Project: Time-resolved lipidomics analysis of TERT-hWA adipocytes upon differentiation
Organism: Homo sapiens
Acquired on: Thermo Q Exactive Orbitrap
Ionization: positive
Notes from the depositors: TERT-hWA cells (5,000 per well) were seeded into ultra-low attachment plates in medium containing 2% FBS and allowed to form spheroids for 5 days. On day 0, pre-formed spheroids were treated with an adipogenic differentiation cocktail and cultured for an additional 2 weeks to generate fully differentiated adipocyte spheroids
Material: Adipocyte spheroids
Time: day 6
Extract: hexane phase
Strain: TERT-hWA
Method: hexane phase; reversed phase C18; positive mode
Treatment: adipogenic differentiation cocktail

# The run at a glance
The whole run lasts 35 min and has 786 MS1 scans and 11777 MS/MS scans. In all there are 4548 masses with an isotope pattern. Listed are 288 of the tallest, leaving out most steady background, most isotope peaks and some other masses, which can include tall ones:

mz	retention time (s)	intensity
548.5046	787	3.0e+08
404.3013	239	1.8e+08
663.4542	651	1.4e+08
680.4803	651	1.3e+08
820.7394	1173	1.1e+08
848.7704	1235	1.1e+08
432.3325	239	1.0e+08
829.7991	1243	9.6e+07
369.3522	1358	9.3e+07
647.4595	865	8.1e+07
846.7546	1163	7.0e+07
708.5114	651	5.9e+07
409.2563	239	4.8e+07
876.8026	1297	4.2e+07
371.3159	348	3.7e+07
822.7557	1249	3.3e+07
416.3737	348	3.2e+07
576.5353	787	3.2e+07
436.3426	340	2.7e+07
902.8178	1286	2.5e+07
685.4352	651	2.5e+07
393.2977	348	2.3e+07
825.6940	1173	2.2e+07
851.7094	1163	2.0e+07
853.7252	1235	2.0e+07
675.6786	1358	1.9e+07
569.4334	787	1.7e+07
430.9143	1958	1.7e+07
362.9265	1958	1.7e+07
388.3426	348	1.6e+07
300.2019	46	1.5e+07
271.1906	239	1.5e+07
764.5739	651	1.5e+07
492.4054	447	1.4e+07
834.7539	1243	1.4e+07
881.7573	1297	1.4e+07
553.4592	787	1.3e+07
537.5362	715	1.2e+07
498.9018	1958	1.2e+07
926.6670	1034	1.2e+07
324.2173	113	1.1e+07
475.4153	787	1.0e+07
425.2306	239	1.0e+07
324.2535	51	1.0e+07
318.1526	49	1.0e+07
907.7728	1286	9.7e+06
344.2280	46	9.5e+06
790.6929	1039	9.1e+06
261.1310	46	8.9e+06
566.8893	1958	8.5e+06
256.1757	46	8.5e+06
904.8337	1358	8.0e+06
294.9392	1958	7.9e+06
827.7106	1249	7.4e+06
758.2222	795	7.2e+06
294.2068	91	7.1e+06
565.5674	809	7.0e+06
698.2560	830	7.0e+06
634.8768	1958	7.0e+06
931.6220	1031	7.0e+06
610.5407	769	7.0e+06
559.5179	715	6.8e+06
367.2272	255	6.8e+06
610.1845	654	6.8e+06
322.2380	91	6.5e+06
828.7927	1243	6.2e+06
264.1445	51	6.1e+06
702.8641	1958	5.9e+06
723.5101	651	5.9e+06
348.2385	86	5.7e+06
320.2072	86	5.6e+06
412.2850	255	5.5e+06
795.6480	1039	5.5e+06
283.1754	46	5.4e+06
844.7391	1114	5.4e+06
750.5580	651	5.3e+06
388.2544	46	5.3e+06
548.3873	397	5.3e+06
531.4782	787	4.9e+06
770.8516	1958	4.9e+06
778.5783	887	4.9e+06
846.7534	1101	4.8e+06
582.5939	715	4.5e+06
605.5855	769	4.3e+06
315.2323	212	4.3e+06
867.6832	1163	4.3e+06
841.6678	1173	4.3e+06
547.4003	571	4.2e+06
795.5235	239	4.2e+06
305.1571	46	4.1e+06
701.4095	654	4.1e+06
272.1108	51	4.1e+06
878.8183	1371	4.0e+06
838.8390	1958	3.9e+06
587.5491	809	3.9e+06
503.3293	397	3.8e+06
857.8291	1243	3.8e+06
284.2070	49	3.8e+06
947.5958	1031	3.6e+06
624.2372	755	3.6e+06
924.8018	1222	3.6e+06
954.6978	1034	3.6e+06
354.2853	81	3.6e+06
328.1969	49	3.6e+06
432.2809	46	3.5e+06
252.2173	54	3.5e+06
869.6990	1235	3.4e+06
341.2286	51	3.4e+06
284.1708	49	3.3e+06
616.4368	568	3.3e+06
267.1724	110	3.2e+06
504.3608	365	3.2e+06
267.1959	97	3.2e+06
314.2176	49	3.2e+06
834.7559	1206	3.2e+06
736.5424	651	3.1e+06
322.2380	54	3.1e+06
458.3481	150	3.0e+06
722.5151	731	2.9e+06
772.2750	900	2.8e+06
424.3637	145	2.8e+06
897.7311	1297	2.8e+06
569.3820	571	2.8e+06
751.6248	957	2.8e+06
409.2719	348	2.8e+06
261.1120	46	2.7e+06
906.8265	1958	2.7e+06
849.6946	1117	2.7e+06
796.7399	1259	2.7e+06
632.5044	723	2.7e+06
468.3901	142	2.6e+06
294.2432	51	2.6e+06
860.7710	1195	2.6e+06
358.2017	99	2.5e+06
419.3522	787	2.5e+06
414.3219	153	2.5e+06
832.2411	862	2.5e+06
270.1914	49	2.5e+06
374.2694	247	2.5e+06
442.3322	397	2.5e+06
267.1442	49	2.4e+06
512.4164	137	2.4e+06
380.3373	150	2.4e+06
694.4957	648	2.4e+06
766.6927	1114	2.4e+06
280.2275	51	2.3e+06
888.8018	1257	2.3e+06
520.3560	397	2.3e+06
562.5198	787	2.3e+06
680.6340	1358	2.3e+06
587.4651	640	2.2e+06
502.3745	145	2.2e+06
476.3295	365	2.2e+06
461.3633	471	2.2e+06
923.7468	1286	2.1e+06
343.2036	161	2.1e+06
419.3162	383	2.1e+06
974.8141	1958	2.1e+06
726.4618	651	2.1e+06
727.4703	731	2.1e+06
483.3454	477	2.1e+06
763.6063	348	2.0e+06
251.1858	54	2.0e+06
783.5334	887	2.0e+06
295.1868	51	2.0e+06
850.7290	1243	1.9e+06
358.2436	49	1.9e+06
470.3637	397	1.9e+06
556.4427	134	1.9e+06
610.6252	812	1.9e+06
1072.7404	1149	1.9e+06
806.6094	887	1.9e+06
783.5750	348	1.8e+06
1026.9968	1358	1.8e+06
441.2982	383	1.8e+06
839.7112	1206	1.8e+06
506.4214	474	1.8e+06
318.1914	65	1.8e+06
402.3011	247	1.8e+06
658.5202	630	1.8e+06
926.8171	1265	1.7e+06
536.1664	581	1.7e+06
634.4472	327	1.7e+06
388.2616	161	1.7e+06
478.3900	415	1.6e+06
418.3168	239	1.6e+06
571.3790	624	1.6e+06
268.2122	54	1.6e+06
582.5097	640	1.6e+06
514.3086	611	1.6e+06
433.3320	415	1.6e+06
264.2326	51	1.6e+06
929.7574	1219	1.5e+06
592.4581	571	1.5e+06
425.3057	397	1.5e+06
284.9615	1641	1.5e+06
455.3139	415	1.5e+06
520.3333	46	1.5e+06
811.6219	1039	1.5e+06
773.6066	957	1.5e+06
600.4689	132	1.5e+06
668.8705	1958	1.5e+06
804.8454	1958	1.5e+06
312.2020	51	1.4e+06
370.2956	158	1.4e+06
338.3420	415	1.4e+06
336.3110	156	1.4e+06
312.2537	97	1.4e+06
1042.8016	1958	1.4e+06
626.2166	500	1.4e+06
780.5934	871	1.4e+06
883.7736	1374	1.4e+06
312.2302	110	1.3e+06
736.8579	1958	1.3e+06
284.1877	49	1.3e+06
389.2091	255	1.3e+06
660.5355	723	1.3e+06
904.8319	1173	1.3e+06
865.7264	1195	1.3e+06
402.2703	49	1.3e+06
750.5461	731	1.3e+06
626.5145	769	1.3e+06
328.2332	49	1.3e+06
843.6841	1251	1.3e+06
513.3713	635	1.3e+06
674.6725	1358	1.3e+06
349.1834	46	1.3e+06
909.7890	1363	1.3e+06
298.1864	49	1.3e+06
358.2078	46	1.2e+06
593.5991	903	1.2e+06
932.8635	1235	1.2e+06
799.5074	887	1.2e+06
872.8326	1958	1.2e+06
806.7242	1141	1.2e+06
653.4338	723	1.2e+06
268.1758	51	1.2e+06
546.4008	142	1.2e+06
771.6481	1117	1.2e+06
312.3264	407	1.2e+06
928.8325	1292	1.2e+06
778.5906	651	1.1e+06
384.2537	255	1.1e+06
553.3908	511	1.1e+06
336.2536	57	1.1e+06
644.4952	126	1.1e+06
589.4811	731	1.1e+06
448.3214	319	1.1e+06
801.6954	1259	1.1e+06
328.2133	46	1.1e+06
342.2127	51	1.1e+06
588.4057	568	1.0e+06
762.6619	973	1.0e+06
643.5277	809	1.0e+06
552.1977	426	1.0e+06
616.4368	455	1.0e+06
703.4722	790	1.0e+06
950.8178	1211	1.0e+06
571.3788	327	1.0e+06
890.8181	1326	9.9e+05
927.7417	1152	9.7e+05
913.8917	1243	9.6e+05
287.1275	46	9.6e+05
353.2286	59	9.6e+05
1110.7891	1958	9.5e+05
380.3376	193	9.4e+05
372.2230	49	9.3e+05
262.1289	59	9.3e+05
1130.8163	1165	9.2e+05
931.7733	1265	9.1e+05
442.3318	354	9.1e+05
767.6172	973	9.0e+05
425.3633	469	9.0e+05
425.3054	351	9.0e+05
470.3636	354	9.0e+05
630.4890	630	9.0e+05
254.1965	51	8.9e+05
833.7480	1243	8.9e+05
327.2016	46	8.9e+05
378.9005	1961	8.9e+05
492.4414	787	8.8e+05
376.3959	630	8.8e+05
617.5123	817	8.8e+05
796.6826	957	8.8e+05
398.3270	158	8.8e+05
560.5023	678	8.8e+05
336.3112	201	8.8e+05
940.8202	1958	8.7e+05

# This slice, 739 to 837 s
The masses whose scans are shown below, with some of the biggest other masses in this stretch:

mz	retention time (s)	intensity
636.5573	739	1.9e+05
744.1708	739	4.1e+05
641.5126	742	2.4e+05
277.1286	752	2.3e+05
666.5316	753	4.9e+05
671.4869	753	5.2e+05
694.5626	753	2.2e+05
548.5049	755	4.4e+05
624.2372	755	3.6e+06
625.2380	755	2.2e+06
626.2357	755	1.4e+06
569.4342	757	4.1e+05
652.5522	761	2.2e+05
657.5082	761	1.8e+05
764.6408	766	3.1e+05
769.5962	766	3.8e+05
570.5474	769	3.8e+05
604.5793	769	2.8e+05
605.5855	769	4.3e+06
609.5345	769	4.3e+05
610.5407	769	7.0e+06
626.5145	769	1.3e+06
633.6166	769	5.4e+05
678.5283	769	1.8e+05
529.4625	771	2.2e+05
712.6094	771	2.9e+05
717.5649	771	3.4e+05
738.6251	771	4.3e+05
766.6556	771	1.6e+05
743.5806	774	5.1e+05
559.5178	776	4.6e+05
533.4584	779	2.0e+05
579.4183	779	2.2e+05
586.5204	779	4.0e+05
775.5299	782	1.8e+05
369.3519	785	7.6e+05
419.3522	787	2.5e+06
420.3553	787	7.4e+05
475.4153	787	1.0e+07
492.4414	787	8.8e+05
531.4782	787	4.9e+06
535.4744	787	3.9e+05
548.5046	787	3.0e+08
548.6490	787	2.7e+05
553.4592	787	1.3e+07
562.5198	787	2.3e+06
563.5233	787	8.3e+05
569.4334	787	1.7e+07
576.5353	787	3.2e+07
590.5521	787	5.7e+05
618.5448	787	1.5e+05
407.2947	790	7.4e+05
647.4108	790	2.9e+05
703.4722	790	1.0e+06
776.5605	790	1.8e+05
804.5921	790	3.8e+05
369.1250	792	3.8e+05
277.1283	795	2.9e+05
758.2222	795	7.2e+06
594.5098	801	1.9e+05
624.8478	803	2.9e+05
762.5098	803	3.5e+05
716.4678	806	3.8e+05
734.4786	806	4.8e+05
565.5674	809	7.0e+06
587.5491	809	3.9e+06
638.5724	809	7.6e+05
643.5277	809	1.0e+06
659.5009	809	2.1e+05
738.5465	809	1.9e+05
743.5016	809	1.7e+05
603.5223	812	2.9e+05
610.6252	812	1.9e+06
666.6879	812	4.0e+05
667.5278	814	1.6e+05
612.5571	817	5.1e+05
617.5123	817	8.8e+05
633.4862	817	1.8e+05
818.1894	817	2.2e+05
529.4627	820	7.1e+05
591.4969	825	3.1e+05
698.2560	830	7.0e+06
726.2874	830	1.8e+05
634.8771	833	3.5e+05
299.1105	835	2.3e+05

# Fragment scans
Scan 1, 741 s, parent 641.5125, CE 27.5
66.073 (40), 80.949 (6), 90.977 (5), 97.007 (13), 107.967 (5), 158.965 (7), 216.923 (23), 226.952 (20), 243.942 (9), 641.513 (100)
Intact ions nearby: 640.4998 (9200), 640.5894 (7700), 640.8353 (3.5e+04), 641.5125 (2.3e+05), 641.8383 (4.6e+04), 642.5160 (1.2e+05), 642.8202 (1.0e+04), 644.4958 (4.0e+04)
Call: Reads as inorganic or metal-containing ion. Estimated probability 0.65.

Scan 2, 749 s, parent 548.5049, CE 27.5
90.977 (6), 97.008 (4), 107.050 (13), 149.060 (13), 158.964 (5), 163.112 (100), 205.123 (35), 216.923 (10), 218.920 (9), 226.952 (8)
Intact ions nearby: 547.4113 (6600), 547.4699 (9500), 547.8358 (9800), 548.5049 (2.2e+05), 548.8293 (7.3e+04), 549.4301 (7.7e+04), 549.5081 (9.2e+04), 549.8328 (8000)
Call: [M+NH4]+ of C35H62O3; probably Irganox 1076, CCCCCCCCCCCCCCCCCCOC(=O)CCc1cc(C(C)(C)C)c(O)c(C(C)(C)C)c1 or a near isomer. Estimated probability 0.73. Likely class: Fatty Acyls.
Peak formulas, by exact mass: 205.123: C13H17O2+; 163.112: C11H15O+; 149.060: C9H9O2+; 107.050: C7H7O+

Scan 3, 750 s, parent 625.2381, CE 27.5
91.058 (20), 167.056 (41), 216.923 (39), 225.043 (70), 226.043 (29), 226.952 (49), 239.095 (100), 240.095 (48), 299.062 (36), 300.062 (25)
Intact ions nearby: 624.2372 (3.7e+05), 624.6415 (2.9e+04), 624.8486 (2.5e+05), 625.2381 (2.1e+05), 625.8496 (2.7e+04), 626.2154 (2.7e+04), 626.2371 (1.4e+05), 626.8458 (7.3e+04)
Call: No annotation. The spectrum may be mixed.

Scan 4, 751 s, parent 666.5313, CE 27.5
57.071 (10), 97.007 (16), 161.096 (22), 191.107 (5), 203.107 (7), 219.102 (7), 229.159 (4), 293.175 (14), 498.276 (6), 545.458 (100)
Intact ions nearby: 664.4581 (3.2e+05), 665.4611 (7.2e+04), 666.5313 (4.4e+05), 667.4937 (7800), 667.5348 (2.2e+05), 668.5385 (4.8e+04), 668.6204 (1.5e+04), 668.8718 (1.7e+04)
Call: Tentative formulas, best first: C39H72NO7+, score 0.89. Assuming C39H72NO7+: assigned product ions: 545.458 C35H61O4+, 293.175 C17H25O4+, 229.159 C16H21O+, 219.102 C13H15O3+, 203.107 C13H15O2+, 191.107 C12H15O2+, 161.096 C11H13O+, 57.071 C4H9+.

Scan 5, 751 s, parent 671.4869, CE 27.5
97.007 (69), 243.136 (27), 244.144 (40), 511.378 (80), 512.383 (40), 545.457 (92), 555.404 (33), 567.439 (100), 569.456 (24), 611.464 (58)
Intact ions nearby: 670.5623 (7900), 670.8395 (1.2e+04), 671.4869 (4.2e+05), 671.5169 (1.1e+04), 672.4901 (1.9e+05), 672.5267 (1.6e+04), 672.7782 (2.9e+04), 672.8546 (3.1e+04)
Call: Ion formula probably C39H68NaO7+. Estimated probability 0.53.
Peak formulas, by exact mass: 569.456: C35H62NaO4+; 567.439: C35H60NaO4+; 555.404: C33H56NaO5+; 511.378: C31H52NaO4+; 244.144: C14H21NaO2+•; 243.136: C14H20NaO2+

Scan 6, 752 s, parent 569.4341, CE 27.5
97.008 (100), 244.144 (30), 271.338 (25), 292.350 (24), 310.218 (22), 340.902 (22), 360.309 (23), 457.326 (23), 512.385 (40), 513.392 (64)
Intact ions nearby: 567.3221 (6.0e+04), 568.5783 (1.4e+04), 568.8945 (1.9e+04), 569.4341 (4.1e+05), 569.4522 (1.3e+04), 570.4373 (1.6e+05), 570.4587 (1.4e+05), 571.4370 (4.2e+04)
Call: Composition C35H62KO3+; not identified further. This ion alone may not settle the call.

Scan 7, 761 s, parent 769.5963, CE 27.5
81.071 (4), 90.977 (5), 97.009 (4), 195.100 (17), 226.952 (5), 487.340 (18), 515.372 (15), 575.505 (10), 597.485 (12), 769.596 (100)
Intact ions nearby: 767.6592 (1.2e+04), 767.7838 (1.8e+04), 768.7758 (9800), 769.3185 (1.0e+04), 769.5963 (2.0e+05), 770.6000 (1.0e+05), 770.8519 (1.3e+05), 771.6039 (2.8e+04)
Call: Ion formula probably C46H82NaO7+.
Peak formulas, by exact mass: 769.596: C46H82NaO7+ (precursor); 515.372: C30H52NaO5+; 487.340: C28H48NaO5+; 195.100: C9H16NaO3+; 81.071: C6H9+

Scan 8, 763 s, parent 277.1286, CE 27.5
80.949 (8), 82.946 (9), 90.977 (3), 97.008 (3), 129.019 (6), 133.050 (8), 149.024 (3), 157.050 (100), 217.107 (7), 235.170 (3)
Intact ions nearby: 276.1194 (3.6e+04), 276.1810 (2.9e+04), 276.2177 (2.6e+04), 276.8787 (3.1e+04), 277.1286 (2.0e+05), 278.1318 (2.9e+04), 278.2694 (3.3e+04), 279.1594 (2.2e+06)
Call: [M+H]+ of C12H20O7, probably Triethyl citrate, CCOC(=O)CC(O)(CC(=O)OCC)C(=O)OCC. Estimated probability 0.87.
Chance of each structure for C12H20O7 [M+H]+: Triethyl citrate, CCOC(=O)CC(O)(CC(=O)OCC)C(=O)OCC (0.87); not listed (0.13)
Peak formulas, by exact mass: 217.107: C10H17O5+ (loss of C2H4O2); 157.050: C7H9O4+; 133.050: C5H9O4+; 129.019: C5H5O4+

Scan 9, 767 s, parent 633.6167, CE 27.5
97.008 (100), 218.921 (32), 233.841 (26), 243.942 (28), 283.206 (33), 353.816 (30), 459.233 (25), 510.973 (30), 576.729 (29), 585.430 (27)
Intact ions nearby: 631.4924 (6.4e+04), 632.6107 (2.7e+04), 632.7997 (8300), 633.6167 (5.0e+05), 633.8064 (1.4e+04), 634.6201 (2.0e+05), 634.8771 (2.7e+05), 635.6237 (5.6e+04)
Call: Reads as inorganic or metal-containing ion. Estimated probability 0.65.

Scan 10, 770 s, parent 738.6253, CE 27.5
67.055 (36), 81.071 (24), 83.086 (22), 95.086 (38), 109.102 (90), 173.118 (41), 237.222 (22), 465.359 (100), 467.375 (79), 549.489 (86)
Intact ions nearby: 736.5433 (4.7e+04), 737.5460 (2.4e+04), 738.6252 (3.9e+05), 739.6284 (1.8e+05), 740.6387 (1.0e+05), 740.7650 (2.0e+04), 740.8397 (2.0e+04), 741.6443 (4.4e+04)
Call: [M+NH4]+ of C44H80O7; a weak lead is CCCCCC=CCC=CCCCCCCCC(=O)OCC(CO)COC(=O)CCCC(=O)OC(CCCCCCCC)CCCCCCCC or something close to it. Estimated probability 0.51.
Peak formulas, by exact mass: 549.489: C35H65O4+; 467.375: C28H51O5+; 465.359: C28H49O5+; 237.222: C16H29O+; 173.118: C9H17O3+; 109.102: C8H13+; 95.086: C7H11+; 83.086: C6H11+; 81.071: C6H9+; 67.055: C5H7+

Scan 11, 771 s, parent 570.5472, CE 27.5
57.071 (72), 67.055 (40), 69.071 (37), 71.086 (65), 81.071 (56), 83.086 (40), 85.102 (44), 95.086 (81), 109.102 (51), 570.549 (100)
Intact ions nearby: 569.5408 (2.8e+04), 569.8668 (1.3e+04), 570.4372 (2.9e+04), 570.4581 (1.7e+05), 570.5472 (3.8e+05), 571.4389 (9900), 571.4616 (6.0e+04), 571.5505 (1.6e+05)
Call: Ion formula probably C35H72NO4+. This spectrum alone may not be enough to confirm it. Estimated probability 0.80.
Peak formulas, by exact mass: 570.549: C35H72NO4+ (precursor); 109.102: C8H13+; 95.086: C7H11+; 85.102: C6H13+; 83.086: C6H11+; 81.071: C6H9+; 71.086: C5H11+; 69.071: C5H9+; 67.055: C5H7+; 57.071: C4H9+

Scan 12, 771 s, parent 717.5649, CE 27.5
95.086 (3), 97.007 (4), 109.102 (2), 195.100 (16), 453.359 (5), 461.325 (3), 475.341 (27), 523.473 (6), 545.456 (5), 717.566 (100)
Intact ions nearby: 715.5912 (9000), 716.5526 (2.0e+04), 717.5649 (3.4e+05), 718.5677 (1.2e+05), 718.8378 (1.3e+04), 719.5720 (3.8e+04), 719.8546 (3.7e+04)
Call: Ion formula probably C42H78NaO7+.
Peak formulas, by exact mass: 717.566: C42H78NaO7+ (precursor); 545.456: C33H62NaO4+; 523.473: C33H63O4+; 475.341: C27H48NaO5+; 461.325: C26H46NaO5+; 453.359: C27H49O5+; 195.100: C9H16NaO3+; 109.102: C8H13+; 95.086: C7H11+

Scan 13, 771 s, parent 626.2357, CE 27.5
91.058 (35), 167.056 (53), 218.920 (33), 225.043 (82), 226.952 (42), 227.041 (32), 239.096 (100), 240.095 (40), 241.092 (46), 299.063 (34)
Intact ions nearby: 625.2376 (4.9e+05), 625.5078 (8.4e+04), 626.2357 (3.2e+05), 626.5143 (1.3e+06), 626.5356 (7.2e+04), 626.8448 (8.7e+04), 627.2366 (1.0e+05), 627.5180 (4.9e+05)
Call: No annotation. The spectrum may be mixed.

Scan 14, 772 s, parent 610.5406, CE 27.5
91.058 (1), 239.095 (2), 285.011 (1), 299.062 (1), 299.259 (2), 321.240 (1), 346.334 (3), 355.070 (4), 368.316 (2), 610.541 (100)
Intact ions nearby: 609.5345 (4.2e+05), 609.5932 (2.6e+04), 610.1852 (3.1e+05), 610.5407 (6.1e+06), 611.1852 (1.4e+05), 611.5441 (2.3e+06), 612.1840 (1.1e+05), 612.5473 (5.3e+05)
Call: Reads as siloxane background ion. Estimated probability 0.95.

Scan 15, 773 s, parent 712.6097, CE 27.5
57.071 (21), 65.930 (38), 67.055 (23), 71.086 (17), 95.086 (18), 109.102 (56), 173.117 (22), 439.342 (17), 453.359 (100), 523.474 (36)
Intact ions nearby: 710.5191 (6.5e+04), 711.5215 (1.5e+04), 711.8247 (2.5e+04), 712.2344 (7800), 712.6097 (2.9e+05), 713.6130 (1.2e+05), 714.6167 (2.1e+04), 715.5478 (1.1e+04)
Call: Ion formula probably C42H82NO7+.
Peak formulas, by exact mass: 523.474: C33H63O4+; 453.359: C27H49O5+; 173.117: C9H17O3+; 109.102: C8H13+; 95.086: C7H11+; 71.086: C5H11+; 67.055: C5H7+; 57.071: C4H9+

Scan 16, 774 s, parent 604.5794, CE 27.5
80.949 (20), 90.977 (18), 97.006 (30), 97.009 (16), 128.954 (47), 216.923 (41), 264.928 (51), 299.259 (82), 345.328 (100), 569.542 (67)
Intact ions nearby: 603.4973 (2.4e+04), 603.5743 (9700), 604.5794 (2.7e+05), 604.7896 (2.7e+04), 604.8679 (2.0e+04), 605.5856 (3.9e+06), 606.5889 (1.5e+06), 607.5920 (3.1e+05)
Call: Losses from the precursor: H2O + NH3 to 569.542.

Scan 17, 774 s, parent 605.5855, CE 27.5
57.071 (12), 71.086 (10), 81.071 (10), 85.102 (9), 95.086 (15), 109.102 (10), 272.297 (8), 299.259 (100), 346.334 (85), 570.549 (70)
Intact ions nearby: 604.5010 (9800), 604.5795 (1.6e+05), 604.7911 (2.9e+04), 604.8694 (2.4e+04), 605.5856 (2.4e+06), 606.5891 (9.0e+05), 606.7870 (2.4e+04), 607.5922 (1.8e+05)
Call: Losses from the precursor: H2O + NH3 to 570.549. Low-mass fragments fit 109.102 C8H13+, 95.086 C7H11+, 85.102 C6H13+, 81.071 C6H9+.

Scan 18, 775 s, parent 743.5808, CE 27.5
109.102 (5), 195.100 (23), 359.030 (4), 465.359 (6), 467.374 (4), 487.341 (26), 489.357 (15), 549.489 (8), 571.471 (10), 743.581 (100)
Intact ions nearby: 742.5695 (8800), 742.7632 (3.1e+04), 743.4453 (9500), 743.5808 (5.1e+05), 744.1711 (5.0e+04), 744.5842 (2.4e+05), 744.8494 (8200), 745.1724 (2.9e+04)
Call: Appears at about the same time as scan 10, and together they fit one molecule, C44H80O7, as [M+NH4]+ there and [M+Na]+ here. That would make the ion C44H80NaO7+.
Peak formulas, by exact mass: 743.581: C44H80NaO7+ (precursor); 571.471: C35H64NaO4+; 549.489: C35H65O4+; 489.357: C28H50NaO5+; 487.341: C28H48NaO5+; 467.374: C28H51O5+; 465.359: C28H49O5+; 195.100: C9H16NaO3+; 109.102: C8H13+

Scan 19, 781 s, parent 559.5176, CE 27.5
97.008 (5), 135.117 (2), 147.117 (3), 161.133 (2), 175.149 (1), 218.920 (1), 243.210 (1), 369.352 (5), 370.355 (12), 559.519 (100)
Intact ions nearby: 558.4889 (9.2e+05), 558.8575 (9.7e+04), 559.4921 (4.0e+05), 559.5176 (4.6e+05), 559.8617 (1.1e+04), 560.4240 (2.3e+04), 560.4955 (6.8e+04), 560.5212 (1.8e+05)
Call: Composition C34H68N2NaO2+; not identified further. This ion alone may not settle the call.

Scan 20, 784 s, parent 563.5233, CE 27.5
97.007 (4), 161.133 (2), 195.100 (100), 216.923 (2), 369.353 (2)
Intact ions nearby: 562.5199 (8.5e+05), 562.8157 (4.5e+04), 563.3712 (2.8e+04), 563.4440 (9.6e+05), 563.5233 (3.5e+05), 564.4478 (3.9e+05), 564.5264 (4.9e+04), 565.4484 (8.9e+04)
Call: Ion formula probably C36H68NO3+. The selected precursor is its M+1 isotope peak. The spectrum may be mixed.

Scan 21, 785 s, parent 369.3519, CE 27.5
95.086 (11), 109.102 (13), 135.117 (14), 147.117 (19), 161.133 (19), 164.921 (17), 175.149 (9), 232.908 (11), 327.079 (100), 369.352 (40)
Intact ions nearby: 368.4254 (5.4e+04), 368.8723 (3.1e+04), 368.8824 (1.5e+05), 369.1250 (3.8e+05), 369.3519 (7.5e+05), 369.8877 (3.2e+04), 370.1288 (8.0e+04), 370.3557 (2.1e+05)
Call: Composition C27H45+; not identified further. Much of the strong signal is not assigned to this ion.

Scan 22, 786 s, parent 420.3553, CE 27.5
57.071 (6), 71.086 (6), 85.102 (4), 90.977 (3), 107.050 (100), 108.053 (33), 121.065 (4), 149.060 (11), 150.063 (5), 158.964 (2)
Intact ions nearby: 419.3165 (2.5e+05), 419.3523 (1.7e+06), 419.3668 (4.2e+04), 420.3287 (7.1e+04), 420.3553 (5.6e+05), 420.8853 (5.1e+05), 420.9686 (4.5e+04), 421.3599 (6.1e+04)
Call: [M+H]+ of C27H46O3; a weak lead is decyl 3-(3,5-ditert-butyl-4-hydroxyphenyl)propanoate, CCCCCCCCCCOC(=O)CCc1cc(C(C)(C)C)c(O)c(C(C)(C)C)c1 or something close to it. The selected precursor is its M+1 isotope peak. Estimated probability 0.51.

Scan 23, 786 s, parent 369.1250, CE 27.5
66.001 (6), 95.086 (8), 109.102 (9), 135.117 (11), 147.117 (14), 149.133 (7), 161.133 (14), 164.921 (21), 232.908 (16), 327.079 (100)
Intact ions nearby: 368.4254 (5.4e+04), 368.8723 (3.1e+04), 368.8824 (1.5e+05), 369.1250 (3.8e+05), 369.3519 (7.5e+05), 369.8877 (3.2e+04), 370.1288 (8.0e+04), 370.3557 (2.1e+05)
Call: C21H22O4P+; most likely C21H21O4P as [M+H]+. No structure assigned. A better scan would help confirm this. Estimated probability 0.91. The spectrum may be mixed.
Chance of each structure for C21H21O4P [M+H]+: 2-Isopropylphenyl diphenyl phosphate, CC(C)c1ccccc1OP(=O)(Oc1ccccc1)Oc1ccccc1 (0.22); diphenyl (4-propan-2-ylphenyl) phosphate, CC(C)c1ccc(OP(=O)(Oc2ccccc2)Oc2ccccc2)cc1 (0.06); not listed (0.72)
Peak formulas, by exact mass: 327.079: C18H16O4P+ (loss of C3H6); 161.133: C12H17+; 149.133: C11H17+; 147.117: C11H15+; 135.117: C10H15+; 109.102: C8H13+; 95.086: C7H11+

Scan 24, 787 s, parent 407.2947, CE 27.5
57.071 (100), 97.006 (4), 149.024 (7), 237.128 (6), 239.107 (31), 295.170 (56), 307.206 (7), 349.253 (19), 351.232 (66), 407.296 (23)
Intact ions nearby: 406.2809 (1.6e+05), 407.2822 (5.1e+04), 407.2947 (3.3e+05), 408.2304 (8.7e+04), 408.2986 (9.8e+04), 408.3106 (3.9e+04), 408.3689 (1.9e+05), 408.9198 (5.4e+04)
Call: Ion formula probably C28H39O2+. Estimated probability 0.71.
Chance of each structure for C28H38O2 [M+H]+: CC(C)(C)c1cc2c(c(-c3c(O)c(C(C)(C)C)cc4c3CCCC4)c1O)CCCC2 (0.26); CC(C)=CC1=CC(=C2C=C(C(C)(C)C)C(=O)C(C(C)(C)C)=C2)C=C(C(C)(C)C)C1=O (0.05); CC(C)C1=CC(=C=C2C=C(C(C)(C)C)C(=O)C(C(C)(C)C)=C2)C=C(C(C)(C)C)C1=O (in silico) (0.03); not listed (0.66)
Peak formulas, by exact mass: 407.296: C28H39O2+ (precursor); 351.232: C24H31O2+ (loss of C4H8); 349.253: C25H33O+ (loss of C3H6O); 307.206: C22H27O+; 295.170: C20H23O2+; 239.107: C16H15O2+; 237.128: C17H17O+; 57.071: C4H9+

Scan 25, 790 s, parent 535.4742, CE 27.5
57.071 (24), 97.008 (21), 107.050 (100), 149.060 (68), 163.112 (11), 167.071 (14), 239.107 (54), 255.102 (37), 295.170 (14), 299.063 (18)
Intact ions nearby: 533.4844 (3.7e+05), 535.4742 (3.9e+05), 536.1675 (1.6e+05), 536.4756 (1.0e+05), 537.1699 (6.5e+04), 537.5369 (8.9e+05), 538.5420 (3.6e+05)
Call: Low-mass fragments fit 163.112 C11H15O+, 107.050 C7H7O+.

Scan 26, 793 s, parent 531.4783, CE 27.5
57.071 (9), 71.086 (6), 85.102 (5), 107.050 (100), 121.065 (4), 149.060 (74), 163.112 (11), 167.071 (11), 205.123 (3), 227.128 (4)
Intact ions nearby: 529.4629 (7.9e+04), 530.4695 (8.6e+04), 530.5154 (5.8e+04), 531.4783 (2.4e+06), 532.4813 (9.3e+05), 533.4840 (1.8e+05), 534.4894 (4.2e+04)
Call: [M+H]+ of C35H62O3; probably Irganox 1076, CCCCCCCCCCCCCCCCCCOC(=O)CCc1cc(C(C)(C)C)c(O)c(C(C)(C)C)c1 or a near isomer. Estimated probability 0.77.
Peak formulas, by exact mass: 167.071: C9H11O3+; 163.112: C11H15O+; 149.060: C9H9O2+; 107.050: C7H7O+; 85.102: C6H13+; 71.086: C5H11+; 57.071: C4H9+

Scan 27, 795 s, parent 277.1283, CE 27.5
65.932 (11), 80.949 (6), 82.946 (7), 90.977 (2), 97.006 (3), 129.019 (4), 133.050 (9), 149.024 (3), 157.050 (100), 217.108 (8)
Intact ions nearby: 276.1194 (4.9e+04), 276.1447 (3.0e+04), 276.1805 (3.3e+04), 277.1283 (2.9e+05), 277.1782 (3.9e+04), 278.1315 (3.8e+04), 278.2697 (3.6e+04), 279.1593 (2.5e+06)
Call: [M+H]+ of C12H20O7, probably Triethyl citrate, CCOC(=O)CC(O)(CC(=O)OCC)C(=O)OCC. Estimated probability 0.87.
Chance of each structure for C12H20O7 [M+H]+: Triethyl citrate, CCOC(=O)CC(O)(CC(=O)OCC)C(=O)OCC (0.87); not listed (0.13)
Peak formulas, by exact mass: 217.108: C10H17O5+ (loss of C2H4O2); 157.050: C7H9O4+; 133.050: C5H9O4+; 129.019: C5H5O4+

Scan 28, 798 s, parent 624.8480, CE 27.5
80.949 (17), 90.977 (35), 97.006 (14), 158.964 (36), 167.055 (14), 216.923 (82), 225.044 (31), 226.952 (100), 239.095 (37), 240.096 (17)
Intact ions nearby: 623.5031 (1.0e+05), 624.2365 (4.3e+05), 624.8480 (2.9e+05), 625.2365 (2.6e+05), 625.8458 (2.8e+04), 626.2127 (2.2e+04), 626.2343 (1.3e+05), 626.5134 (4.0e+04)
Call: Reads as inorganic or metal-containing ion. Estimated probability 0.80.

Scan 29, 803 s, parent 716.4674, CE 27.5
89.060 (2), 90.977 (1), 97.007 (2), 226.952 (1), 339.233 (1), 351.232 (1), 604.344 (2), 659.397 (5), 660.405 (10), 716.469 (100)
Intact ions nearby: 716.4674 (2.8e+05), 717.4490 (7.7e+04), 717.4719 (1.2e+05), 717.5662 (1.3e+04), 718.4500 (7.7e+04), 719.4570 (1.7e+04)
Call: Losses from the precursor: C4H8 to 660.405. Low-mass fragments fit 89.060 C4H9O2+.

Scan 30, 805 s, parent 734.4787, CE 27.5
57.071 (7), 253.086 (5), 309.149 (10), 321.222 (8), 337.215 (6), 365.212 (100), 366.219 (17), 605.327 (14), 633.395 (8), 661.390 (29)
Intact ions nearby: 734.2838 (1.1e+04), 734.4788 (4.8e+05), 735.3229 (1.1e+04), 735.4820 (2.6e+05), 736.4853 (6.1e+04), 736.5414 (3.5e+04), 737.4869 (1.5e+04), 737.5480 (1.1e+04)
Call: Tentative formulas, best first: C48H64NO5+, score 0.56. Assuming C48H64NO5+: assigned product ions: 661.390 C44H53O5+, 633.395 C43H53O4+, 605.327 C40H45O5+, 365.212 C24H29O3+, 321.222 C23H29O+, 309.149 C20H21O3+, 253.086 C16H13O3+, 57.071 C4H9+.

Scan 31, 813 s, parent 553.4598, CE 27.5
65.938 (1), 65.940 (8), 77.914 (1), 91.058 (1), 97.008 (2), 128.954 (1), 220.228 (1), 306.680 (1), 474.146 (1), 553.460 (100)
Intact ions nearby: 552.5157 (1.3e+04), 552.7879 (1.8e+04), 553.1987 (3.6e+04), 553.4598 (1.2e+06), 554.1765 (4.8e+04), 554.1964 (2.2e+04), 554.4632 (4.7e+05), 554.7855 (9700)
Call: This mass peaks at the same time as that of scan 26, and the two masses fit one molecule, C35H62O3, as [M+H]+ there and [M+Na]+ here. That would make the ion C35H62NaO3+.

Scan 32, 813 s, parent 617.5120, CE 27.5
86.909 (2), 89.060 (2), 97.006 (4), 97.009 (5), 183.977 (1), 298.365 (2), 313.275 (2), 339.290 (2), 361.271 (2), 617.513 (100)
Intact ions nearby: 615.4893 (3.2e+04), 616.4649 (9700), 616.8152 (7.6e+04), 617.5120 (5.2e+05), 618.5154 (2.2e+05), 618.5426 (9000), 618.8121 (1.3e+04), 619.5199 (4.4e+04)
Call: Composition C37H70NaO5+; not identified further. This ion alone may not settle the call.

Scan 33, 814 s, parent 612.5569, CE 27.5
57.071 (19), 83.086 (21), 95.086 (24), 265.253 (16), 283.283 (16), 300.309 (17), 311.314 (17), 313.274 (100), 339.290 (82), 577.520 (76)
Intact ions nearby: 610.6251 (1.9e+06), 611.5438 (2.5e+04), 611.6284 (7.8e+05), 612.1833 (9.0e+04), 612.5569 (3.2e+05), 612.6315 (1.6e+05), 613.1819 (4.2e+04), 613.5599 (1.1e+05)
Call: Elutes with scan 32, and the two masses fit one molecule, C37H70O5, as [M+Na]+ there and [M+NH4]+ here. diacylglycerol; DG 16:0_18:1; C37H70O5; [M+NH4]+.
Peak formulas, by exact mass: 577.520: C37H69O4+ (loss of H2O + NH3); 339.290: C21H39O3+; 313.274: C19H37O3+; 265.253: C18H33O+; 95.086: C7H11+; 83.086: C6H11+; 57.071: C4H9+

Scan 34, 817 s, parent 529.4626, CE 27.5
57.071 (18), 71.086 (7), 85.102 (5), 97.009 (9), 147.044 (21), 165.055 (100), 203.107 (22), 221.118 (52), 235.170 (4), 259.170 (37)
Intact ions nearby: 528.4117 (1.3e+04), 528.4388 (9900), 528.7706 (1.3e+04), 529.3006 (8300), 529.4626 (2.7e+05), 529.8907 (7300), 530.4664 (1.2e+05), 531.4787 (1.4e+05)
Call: [M+H]+ of C35H60O3; a weak lead is CCCCCCCCCCCCCCCCCCOC(=O)C=Cc1cc(C(C)(C)C)c(O)c(C(C)(C)C)c1 or something close to it. Estimated probability 0.69. Likely class: Fatty Acyls.
Peak formulas, by exact mass: 259.170: C17H23O2+; 235.170: C15H23O2+; 221.118: C13H17O3+; 203.107: C13H15O2+; 165.055: C9H9O3+; 147.044: C9H7O2+; 85.102: C6H13+; 71.086: C5H11+; 57.071: C4H9+

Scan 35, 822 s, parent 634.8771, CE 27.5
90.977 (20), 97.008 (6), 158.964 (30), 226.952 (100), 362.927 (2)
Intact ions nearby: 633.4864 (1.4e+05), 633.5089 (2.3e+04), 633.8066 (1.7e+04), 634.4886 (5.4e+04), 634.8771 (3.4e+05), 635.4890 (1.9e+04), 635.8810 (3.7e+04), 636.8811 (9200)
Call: Reads as salt cluster ion. Estimated probability 0.80.

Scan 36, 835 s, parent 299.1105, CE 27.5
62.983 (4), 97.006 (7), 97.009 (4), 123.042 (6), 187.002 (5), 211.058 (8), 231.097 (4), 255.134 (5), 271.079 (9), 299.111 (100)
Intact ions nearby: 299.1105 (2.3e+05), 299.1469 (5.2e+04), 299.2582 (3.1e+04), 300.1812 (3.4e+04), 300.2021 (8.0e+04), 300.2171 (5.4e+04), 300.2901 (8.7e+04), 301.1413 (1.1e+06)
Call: [M+Na]+ of C12H20O7; a weak lead is Triethyl citrate, CCOC(=O)CC(O)(CC(=O)OCC)C(=O)OCC or something close to it.

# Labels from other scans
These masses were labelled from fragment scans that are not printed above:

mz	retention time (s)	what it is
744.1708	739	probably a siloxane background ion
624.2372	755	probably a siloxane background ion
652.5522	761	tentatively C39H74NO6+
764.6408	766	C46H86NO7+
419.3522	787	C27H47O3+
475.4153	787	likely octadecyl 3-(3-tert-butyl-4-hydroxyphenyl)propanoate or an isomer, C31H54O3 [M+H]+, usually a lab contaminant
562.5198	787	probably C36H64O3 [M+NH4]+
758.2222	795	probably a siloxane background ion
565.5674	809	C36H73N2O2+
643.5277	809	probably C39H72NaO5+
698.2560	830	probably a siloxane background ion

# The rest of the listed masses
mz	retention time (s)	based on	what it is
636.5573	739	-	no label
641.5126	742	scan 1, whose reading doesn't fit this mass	no label
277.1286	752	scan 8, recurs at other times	likely Triethyl citrate, C12H20O7 [M+H]+, usually a lab contaminant (perhaps background, or a peak's tail)
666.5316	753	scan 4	no label
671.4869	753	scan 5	tentatively C39H68NaO7+
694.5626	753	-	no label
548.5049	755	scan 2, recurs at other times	likely Irganox 1076 or an isomer, C35H62O3 [M+NH4]+, usually a lab contaminant (perhaps background, or a peak's tail)
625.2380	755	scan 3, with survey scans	probably an isotope peak of 624.2372
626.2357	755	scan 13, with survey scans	probably an isotope peak of 624.2372
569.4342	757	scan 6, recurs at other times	probably C35H62KO3+ (perhaps background, or a peak's tail)
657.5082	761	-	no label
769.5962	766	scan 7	tentatively C46H82NaO7+
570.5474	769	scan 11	tentatively C35H72NO4+
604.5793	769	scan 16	no label
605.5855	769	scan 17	no label
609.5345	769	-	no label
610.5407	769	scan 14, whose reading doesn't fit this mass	no label
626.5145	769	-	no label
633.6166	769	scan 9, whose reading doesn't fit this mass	no label
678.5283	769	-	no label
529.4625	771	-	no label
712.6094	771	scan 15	tentatively C42H82NO7+
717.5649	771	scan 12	tentatively C42H78NaO7+
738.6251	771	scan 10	tentatively CCCCCC=CCC=CCCCCCCCC(=O)OCC(CO)COC(=O)CCCC(=O)OC(CCCCCCCC)CCCCCCCC or an isomer, C44H80O7 [M+NH4]+
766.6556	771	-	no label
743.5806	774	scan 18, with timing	probably [M+Na]+ of the molecule that gives 738.6251 (C44H80O7)
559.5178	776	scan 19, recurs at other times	probably C34H68N2NaO2+ (perhaps background, or a peak's tail)
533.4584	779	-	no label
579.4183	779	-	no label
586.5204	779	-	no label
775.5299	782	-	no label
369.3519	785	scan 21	probably C27H45+ (the spectrum may be mixed)
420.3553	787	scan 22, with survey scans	probably an isotope peak of 419.3522
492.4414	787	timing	probably [M+NH4]+ of the molecule that gives 475.4153 (C31H54O3), usually a lab contaminant
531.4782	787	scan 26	likely Irganox 1076 or an isomer, C35H62O3 [M+H]+, usually a lab contaminant
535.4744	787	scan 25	no label
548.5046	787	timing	probably [M+NH4]+ of the molecule that gives 531.4782 (likely Irganox 1076 or an isomer), usually a lab contaminant
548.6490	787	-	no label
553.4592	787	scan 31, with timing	probably [M+Na]+ of the molecule that gives 531.4782 (likely Irganox 1076 or an isomer), usually a lab contaminant
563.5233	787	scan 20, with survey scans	probably an isotope peak of 562.5198
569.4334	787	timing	probably [M+K]+ of the molecule that gives 531.4782 (likely Irganox 1076 or an isomer), usually a lab contaminant
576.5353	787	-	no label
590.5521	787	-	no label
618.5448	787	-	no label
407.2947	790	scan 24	tentatively C28H39O2+
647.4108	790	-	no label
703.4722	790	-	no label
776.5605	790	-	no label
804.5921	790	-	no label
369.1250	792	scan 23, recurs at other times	probably C21H21O4P [M+H]+ (the spectrum may be mixed) (perhaps background, or a peak's tail)
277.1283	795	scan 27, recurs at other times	likely Triethyl citrate, C12H20O7 [M+H]+, usually a lab contaminant (perhaps background, or a peak's tail)
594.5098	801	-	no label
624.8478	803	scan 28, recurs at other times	probably an inorganic or metal-containing ion (perhaps background, or a peak's tail)
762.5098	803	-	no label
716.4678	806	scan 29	no label
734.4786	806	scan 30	no label
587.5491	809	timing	probably [M+Na]+ of the molecule that gives 565.5674 (C36H72N2O2)
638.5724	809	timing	probably [M+NH4]+ of the molecule that gives 643.5277 (C39H72O5)
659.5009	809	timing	probably [M+K]+ of the molecule that gives 643.5277 (C39H72O5)
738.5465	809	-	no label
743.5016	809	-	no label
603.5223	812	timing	probably [M+K]+ of the molecule that gives 565.5674 (C36H72N2O2)
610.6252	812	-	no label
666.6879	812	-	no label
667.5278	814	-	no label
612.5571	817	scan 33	DG 16:0_18:1, C37H70O5 [M+NH4]+
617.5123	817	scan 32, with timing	probably [M+Na]+ of the molecule that gives 612.5571 (DG 16:0_18:1)
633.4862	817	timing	probably [M+K]+ of the molecule that gives 612.5571 (DG 16:0_18:1)
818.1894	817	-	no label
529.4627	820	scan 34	tentatively CCCCCCCCCCCCCCCCCCOC(=O)C=Cc1cc(C(C)(C)C)c(O)c(C(C)(C)C)c1 or an isomer, C35H60O3 [M+H]+, usually a lab contaminant
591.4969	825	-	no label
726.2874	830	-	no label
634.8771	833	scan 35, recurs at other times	probably a salt cluster ion (perhaps background, or a peak's tail)
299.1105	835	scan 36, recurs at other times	tentatively Triethyl citrate or an isomer, C12H20O7 [M+Na]+, usually a lab contaminant (perhaps background, or a peak's tail)

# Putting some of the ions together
- At 771 s, 2 masses probably come from one molecule, tentatively CCCCCC=CCC=CCCCCCCCC(=O)OCC(CO)COC(=O)CCCC(=O)OC(CCCCCCCC)CCCCCCCC or an isomer (C44H80O7): 738.6251 [M+NH4]+ and 743.5806 [M+Na]+.
- At 787 s, 4 masses probably come from one molecule, likely Irganox 1076 or an isomer (C35H62O3), usually a lab contaminant: 531.4782 [M+H]+, 553.4592 [M+Na]+, 548.5046 [M+NH4]+ and 569.4334 [M+K]+.
- At 787 s, 2 masses probably come from one molecule, likely octadecyl 3-(3-tert-butyl-4-hydroxyphenyl)propanoate or an isomer (C31H54O3), usually a lab contaminant: 475.4153 [M+H]+ and 492.4414 [M+NH4]+.
- At 809 s, 3 masses probably come from one molecule, C36H72N2O2: 565.5674 [M+H]+, 587.5491 [M+Na]+ and 603.5223 [M+K]+.
- At 809 s, 3 masses probably come from one molecule, C39H72O5: 643.5277 [M+Na]+, 638.5724 [M+NH4]+ and 659.5009 [M+K]+.
- At 817 s, 3 masses probably come from one molecule, DG 16:0_18:1 (C37H70O5): 612.5571 [M+NH4]+, 617.5123 [M+Na]+ and 633.4862 [M+K]+.